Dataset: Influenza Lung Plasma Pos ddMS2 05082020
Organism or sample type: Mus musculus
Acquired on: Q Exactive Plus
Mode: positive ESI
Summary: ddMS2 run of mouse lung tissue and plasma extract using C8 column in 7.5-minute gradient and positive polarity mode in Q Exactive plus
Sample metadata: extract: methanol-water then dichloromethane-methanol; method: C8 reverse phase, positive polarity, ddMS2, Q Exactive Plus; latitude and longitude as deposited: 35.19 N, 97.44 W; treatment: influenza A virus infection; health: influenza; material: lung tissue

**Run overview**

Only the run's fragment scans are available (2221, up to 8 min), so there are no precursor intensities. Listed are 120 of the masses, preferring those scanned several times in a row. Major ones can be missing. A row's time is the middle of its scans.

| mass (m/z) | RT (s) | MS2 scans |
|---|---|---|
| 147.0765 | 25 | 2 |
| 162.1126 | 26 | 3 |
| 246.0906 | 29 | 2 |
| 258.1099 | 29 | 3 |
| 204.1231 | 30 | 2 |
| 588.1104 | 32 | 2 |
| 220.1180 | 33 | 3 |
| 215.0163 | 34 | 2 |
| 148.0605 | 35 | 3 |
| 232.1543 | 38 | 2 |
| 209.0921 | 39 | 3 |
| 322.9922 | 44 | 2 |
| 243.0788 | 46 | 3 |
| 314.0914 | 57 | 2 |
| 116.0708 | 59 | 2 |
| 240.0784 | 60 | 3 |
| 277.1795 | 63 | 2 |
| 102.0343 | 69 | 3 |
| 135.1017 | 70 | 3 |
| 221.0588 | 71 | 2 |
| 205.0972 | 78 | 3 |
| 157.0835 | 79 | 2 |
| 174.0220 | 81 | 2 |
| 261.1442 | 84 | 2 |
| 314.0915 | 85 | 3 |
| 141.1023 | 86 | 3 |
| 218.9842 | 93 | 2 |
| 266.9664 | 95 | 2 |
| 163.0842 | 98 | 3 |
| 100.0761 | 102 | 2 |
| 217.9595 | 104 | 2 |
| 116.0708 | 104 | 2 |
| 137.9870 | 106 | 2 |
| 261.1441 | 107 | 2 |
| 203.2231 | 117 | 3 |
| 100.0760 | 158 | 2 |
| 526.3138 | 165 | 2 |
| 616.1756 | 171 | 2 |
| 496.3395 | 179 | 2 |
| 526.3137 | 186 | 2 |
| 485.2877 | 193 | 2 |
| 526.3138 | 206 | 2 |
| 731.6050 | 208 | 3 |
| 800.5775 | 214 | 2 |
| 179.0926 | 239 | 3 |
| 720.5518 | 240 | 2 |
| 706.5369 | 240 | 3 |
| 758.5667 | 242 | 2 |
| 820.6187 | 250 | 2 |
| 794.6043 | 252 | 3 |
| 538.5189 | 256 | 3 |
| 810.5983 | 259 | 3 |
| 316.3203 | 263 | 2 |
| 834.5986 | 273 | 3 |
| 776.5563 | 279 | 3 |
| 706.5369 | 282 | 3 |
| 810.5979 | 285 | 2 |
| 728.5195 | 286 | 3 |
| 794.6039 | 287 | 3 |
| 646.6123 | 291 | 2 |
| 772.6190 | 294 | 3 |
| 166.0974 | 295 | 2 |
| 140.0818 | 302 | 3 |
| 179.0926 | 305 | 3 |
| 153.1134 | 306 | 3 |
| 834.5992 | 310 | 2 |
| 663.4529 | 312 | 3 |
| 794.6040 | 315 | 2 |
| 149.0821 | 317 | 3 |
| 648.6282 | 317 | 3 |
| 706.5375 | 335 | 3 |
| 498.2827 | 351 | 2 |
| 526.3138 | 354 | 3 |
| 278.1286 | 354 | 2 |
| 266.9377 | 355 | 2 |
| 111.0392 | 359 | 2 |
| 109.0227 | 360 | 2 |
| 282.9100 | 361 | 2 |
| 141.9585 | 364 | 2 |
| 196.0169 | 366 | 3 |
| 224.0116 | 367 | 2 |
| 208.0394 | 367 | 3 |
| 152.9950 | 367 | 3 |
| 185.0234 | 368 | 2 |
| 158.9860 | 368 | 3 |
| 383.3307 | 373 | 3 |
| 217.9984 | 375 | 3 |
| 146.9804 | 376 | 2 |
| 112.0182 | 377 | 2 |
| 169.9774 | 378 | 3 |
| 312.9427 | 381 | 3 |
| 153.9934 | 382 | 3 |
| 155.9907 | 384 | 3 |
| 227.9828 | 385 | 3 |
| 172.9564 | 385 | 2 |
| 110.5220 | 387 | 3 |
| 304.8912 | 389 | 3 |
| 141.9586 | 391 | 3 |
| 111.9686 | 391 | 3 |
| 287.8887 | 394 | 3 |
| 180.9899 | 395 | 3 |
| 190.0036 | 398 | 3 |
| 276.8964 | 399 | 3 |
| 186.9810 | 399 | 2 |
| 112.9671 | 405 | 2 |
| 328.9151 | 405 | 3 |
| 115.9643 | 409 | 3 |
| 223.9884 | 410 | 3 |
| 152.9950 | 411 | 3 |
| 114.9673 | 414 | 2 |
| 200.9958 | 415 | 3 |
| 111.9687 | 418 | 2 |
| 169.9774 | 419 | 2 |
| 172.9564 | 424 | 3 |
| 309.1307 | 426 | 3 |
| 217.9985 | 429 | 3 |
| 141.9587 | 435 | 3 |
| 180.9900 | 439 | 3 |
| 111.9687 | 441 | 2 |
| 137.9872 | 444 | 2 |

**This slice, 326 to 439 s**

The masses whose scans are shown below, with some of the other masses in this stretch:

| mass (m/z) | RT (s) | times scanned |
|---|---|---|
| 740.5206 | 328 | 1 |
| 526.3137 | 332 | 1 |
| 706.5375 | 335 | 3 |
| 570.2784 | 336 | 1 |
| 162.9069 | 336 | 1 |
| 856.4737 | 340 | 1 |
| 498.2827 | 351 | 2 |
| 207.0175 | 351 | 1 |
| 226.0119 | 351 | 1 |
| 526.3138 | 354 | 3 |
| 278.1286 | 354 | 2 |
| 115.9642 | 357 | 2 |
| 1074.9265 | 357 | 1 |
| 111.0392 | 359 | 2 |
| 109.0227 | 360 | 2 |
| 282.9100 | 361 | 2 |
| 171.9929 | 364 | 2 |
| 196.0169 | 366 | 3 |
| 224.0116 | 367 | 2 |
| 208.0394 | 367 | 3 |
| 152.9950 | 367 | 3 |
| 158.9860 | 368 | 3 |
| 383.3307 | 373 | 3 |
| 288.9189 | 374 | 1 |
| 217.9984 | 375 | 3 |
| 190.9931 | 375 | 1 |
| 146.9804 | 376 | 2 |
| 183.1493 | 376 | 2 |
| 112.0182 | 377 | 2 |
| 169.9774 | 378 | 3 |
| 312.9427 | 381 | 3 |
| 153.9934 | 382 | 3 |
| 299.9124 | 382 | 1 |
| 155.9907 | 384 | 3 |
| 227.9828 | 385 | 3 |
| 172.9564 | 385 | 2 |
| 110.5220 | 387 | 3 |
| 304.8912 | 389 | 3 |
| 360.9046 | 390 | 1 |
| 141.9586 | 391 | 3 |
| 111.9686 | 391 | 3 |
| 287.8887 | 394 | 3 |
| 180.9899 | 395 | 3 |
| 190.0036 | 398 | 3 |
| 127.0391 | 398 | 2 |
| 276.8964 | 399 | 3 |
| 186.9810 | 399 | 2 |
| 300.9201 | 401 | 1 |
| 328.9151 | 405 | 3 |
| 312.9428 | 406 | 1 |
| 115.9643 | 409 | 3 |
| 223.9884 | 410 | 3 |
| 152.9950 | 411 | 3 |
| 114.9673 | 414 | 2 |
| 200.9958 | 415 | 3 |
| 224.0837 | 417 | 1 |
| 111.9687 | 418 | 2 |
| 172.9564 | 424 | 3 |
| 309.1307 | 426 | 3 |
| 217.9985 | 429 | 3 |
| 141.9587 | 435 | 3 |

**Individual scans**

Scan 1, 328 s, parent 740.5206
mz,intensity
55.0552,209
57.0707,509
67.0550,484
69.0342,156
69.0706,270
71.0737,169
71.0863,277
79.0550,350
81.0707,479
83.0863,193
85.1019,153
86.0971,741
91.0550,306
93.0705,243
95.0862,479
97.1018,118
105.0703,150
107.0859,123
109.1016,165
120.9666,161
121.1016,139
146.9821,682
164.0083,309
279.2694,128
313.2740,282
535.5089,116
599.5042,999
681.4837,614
Probably PE 36:4, C41H74NO8P, as [M+H]+. (p = 0.72).
Assigned peaks:
  55.0552 C4H7+
  57.0707 C4H9+
  67.0550 C5H7+
  69.0342 C4H5O+
  69.0706 C5H9+
  71.0863 C5H11+
  79.0550 C6H7+
  81.0707 C6H9+
  83.0863 C6H11+
  85.1019 C6H13+
  86.0971 C5H12N+
  91.0550 C7H7+
  93.0705 C7H9+
  95.0862 C7H11+
  97.1018 C7H13+
  105.0703 C8H9+
  107.0859 C8H11+
  109.1016 C8H13+
  121.1016 C9H13+
  279.2694 C19H35O+
  313.2740 C19H37O3+
  535.5089 C35H67O3+
  599.5042 C39H67O4+

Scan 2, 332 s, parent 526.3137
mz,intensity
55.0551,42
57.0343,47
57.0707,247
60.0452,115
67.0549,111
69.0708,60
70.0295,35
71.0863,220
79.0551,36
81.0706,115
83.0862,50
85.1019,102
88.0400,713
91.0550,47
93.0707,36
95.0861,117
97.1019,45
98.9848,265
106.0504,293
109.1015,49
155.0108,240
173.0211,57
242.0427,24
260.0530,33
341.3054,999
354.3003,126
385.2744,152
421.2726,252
[M+H]+ of LPS 18:0, C24H48NO9P. (p = 0.94).
Assigned peaks:
  55.0551 C4H7+
  57.0343 C3H5O+
  57.0707 C4H9+
  60.0452 C2H6NO+
  67.0549 C5H7+
  69.0708 C5H9+
  71.0863 C5H11+
  81.0706 C6H9+
  83.0862 C6H11+
  85.1019 C6H13+
  88.0400 C3H6NO2+
  91.0550 C7H7+
  95.0861 C7H11+
  97.1019 C7H13+
  98.9848 H4O4P+
  106.0504 C3H8NO3+
  109.1015 C8H13+
  155.0108 C3H8O5P+
  173.0211 C3H10O6P+
  341.3054 C21H41O3+
  385.2744 C18H42O6P+
  421.2726 C21H42O6P+

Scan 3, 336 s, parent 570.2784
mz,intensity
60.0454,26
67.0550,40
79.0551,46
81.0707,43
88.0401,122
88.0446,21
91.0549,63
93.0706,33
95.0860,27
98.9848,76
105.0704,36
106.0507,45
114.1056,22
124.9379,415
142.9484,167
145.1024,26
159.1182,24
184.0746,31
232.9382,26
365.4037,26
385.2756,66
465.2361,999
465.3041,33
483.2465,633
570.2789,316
Comes out with scan 2, and together they fit one molecule, C24H48NO9P, as [M+H]+ there and [M+2Na-H]+ here. Going by this scan only: Fragments with one fitting formula: 91.0549 C7H7+, 88.0401 C3H6NO2+. No confident formula. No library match.

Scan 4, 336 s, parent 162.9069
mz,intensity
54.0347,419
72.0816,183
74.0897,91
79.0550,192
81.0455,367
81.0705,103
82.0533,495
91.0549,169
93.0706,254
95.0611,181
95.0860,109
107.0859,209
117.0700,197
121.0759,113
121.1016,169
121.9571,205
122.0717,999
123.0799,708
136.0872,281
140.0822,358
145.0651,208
No confident formula. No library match.

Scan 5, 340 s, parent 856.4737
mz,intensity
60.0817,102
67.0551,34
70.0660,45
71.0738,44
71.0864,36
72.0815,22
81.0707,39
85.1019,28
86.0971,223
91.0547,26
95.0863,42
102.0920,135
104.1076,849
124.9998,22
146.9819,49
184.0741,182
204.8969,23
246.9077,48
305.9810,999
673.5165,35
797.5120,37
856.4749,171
Fragments with one fitting formula: 104.1076 C5H14NO+, 102.0920 C5H12NO+, 86.0971 C5H12N+, 60.0817 C3H10N+. No confident formula. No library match.

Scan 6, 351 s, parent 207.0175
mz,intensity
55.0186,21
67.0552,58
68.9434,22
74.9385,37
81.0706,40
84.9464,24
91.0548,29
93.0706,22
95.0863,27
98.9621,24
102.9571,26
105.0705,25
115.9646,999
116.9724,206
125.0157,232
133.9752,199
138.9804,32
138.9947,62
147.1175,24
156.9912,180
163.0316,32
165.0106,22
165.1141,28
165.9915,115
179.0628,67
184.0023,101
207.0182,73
Likely inorganic or metal-containing ion. This scan alone may not settle the call. (p = 0.78)

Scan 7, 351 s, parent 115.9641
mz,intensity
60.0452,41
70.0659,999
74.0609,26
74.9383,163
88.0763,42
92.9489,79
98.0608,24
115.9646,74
Likely nickel adduct ion: NiC2H4NO+. This scan alone may not settle the call. (p = 0.81)

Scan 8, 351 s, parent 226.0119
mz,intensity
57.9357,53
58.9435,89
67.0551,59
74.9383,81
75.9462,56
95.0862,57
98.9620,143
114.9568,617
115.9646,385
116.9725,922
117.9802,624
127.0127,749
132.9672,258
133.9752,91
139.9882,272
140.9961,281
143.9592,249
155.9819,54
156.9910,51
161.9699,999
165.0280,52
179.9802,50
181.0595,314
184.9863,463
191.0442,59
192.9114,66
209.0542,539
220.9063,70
Likely inorganic or metal-containing ion. (p = 0.80)

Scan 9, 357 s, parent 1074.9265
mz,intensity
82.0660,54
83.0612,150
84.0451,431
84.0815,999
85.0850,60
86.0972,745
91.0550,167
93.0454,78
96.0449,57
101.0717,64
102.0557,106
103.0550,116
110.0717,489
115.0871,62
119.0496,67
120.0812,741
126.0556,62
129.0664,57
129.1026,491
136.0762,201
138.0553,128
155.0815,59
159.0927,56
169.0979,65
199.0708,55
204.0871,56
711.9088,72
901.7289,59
Fragments with one fitting formula: 169.0979 C8H13N2O2+, 159.0927 C10H11N2+, 136.0762 C8H10NO+, 129.0664 C5H9N2O2+, 126.0556 C6H8NO2+, 120.0812 C8H10N+, 115.0871 C5H11N2O+, 110.0717 C5H8N3+, 103.0550 C8H7+, 102.0557 C4H8NO2+, 101.0717 C4H9N2O+, 96.0449 C5H6NO+, 93.0454 C5H5N2+, 91.0550 C7H7+, 86.0972 C5H12N+, 84.0815 C5H10N+, 84.0451 C4H6NO+, 83.0612 C4H7N2+, 82.0660 C5H8N+. No confident formula. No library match.

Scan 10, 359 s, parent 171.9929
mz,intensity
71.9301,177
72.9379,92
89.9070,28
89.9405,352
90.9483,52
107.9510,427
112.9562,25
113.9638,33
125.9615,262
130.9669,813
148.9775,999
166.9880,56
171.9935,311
Likely inorganic or metal-containing ion. (p = 0.80)

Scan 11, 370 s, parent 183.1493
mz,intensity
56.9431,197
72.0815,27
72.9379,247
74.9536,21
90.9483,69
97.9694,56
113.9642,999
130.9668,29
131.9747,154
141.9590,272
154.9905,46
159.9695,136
Likely inorganic or metal-containing ion. (p = 0.80)

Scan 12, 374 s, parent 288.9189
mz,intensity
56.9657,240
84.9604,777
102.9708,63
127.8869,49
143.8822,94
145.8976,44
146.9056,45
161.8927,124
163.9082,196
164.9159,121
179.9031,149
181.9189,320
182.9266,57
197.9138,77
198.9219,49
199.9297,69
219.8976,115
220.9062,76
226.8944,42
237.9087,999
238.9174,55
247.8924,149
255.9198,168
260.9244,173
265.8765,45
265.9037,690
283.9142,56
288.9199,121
Likely inorganic or metal-containing ion. (p = 0.80)

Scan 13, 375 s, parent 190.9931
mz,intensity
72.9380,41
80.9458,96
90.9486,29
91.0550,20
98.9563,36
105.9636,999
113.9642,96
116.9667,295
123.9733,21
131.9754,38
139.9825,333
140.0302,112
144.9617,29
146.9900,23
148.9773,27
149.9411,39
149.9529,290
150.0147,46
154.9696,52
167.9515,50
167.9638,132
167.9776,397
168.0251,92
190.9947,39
Likely inorganic or metal-containing ion. (p = 0.80)

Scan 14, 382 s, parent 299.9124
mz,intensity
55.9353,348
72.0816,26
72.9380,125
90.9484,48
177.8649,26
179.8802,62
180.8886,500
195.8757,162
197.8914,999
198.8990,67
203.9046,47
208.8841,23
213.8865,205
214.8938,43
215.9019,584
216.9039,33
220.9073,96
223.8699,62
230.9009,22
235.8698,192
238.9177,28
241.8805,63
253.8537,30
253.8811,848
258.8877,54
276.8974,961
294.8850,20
Likely inorganic or metal-containing ion. (p = 0.80)

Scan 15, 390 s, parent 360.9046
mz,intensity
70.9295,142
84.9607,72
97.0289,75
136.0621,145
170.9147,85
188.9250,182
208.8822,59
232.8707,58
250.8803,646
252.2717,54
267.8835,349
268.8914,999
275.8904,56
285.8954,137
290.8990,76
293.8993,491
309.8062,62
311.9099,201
Likely inorganic or metal-containing ion. (p = 0.80)

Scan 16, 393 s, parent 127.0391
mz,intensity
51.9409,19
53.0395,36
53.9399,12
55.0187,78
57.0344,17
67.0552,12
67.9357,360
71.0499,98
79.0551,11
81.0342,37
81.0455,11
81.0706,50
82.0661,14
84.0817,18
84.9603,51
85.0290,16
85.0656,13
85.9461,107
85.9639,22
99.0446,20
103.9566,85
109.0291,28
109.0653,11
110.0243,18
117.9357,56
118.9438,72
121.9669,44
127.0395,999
Ion formula C6H7O3+; adduct and structure open.

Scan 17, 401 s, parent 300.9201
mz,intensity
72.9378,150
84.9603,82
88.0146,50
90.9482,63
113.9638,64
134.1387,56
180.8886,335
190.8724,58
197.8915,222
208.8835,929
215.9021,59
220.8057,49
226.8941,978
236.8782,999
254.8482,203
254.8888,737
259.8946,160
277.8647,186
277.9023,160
Likely inorganic or metal-containing ion. (p = 0.80)

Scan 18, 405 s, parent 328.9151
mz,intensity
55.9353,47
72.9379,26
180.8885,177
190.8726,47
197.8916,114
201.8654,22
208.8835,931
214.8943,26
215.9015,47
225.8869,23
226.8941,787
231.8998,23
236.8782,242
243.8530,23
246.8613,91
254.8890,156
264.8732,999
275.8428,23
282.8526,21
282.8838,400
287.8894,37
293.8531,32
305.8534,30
Likely inorganic or metal-containing ion. (p = 0.80)

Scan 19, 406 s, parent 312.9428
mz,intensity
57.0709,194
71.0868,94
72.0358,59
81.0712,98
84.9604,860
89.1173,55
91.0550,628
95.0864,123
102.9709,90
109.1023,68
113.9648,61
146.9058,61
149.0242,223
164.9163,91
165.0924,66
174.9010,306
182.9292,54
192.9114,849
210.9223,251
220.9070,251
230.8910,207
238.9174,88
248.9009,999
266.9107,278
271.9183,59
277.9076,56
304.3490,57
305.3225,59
Likely inorganic or metal-containing ion. (p = 0.80)

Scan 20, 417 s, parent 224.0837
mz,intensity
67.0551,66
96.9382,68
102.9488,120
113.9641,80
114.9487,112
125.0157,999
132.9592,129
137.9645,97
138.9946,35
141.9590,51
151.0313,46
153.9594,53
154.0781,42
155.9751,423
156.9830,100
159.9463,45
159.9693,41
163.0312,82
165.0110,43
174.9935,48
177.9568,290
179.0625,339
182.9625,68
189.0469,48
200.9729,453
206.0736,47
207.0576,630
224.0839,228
Ion formula C12H15ClNO+; adduct and structure open. (p = 0.98). Class: Benzene and substituted derivatives. This scan alone may not settle the call.
Assigned peaks:
  67.0551 C5H7+
  125.0157 C7H6Cl+
  151.0313 C9H8Cl+
  163.0312 C10H8Cl+
  165.0110 C9H6ClO+
  179.0625 C11H12Cl+
  189.0469 C12H10Cl+
  206.0736 C12H13ClN+
  207.0576 C12H12ClO+
  224.0839 C12H15ClNO+ (precursor)

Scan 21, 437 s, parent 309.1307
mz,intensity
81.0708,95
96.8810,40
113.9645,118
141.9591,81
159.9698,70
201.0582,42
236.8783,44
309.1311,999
Ion formula probably C14H22NaO6+. This ion alone may not settle the call.

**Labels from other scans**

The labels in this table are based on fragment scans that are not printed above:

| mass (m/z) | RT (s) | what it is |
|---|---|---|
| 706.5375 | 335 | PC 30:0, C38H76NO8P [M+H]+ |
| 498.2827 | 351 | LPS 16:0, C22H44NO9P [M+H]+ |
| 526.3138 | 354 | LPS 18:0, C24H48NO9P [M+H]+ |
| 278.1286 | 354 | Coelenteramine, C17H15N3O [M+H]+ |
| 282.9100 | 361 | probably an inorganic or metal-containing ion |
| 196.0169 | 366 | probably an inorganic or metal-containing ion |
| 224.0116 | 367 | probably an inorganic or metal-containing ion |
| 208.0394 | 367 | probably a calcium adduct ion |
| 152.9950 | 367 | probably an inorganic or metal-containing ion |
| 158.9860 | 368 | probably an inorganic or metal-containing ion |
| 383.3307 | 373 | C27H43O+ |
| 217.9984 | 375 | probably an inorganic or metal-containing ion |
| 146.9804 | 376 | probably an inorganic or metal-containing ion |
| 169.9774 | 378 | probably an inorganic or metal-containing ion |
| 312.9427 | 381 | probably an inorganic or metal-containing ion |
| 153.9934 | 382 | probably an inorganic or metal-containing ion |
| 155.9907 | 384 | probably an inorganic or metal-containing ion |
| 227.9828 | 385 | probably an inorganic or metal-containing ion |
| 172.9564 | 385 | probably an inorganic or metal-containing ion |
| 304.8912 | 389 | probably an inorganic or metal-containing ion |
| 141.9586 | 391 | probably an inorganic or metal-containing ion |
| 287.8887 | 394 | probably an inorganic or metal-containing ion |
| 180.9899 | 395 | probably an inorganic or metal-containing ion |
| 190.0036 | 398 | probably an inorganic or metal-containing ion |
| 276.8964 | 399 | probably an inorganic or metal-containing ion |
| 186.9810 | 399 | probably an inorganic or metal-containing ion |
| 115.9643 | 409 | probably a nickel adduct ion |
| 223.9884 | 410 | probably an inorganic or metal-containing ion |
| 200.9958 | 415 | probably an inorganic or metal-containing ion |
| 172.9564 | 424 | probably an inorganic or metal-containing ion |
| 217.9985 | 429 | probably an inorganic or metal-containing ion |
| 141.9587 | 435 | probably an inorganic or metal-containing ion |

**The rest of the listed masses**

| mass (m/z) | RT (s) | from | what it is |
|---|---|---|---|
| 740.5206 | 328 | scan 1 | likely PE 36:4, C41H74NO8P [M+H]+ |
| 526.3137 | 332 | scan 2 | LPS 18:0, C24H48NO9P [M+H]+ |
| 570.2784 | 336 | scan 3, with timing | probably [M+2Na-H]+ of the molecule that gives 526.3137 (LPS 18:0) |
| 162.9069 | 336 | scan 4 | unassigned |
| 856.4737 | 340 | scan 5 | unassigned |
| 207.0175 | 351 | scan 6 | probably an inorganic or metal-containing ion |
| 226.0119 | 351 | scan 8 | probably an inorganic or metal-containing ion |
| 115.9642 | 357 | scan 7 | probably a nickel adduct ion |
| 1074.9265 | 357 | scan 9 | unassigned |
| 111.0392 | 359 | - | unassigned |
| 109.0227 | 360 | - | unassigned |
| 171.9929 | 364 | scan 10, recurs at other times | probably an inorganic or metal-containing ion (perhaps background, or a peak's tail) |
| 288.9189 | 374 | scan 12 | probably an inorganic or metal-containing ion |
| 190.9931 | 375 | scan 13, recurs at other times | probably an inorganic or metal-containing ion (perhaps background, or a peak's tail) |
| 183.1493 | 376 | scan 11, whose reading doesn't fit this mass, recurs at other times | unassigned (perhaps background, or a peak's tail) |
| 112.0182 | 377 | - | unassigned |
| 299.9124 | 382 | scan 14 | probably an inorganic or metal-containing ion |
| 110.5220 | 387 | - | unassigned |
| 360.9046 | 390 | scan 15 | probably an inorganic or metal-containing ion |
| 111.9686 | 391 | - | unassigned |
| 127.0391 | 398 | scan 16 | probably C6H7O3+ |
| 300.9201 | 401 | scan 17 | probably an inorganic or metal-containing ion |
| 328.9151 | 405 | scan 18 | probably an inorganic or metal-containing ion |
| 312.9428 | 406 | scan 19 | probably an inorganic or metal-containing ion |
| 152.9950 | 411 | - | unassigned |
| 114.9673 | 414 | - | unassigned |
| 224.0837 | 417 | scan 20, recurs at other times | probably C12H15ClNO+ (perhaps background, or a peak's tail) |
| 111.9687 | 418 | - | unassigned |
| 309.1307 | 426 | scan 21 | tentatively C14H22NaO6+ |

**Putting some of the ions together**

- At 332 s, 2 masses probably come from one molecule, LPS 18:0 (C24H48NO9P): 526.3137 [M+H]+ and 570.2784 [M+2Na-H]+.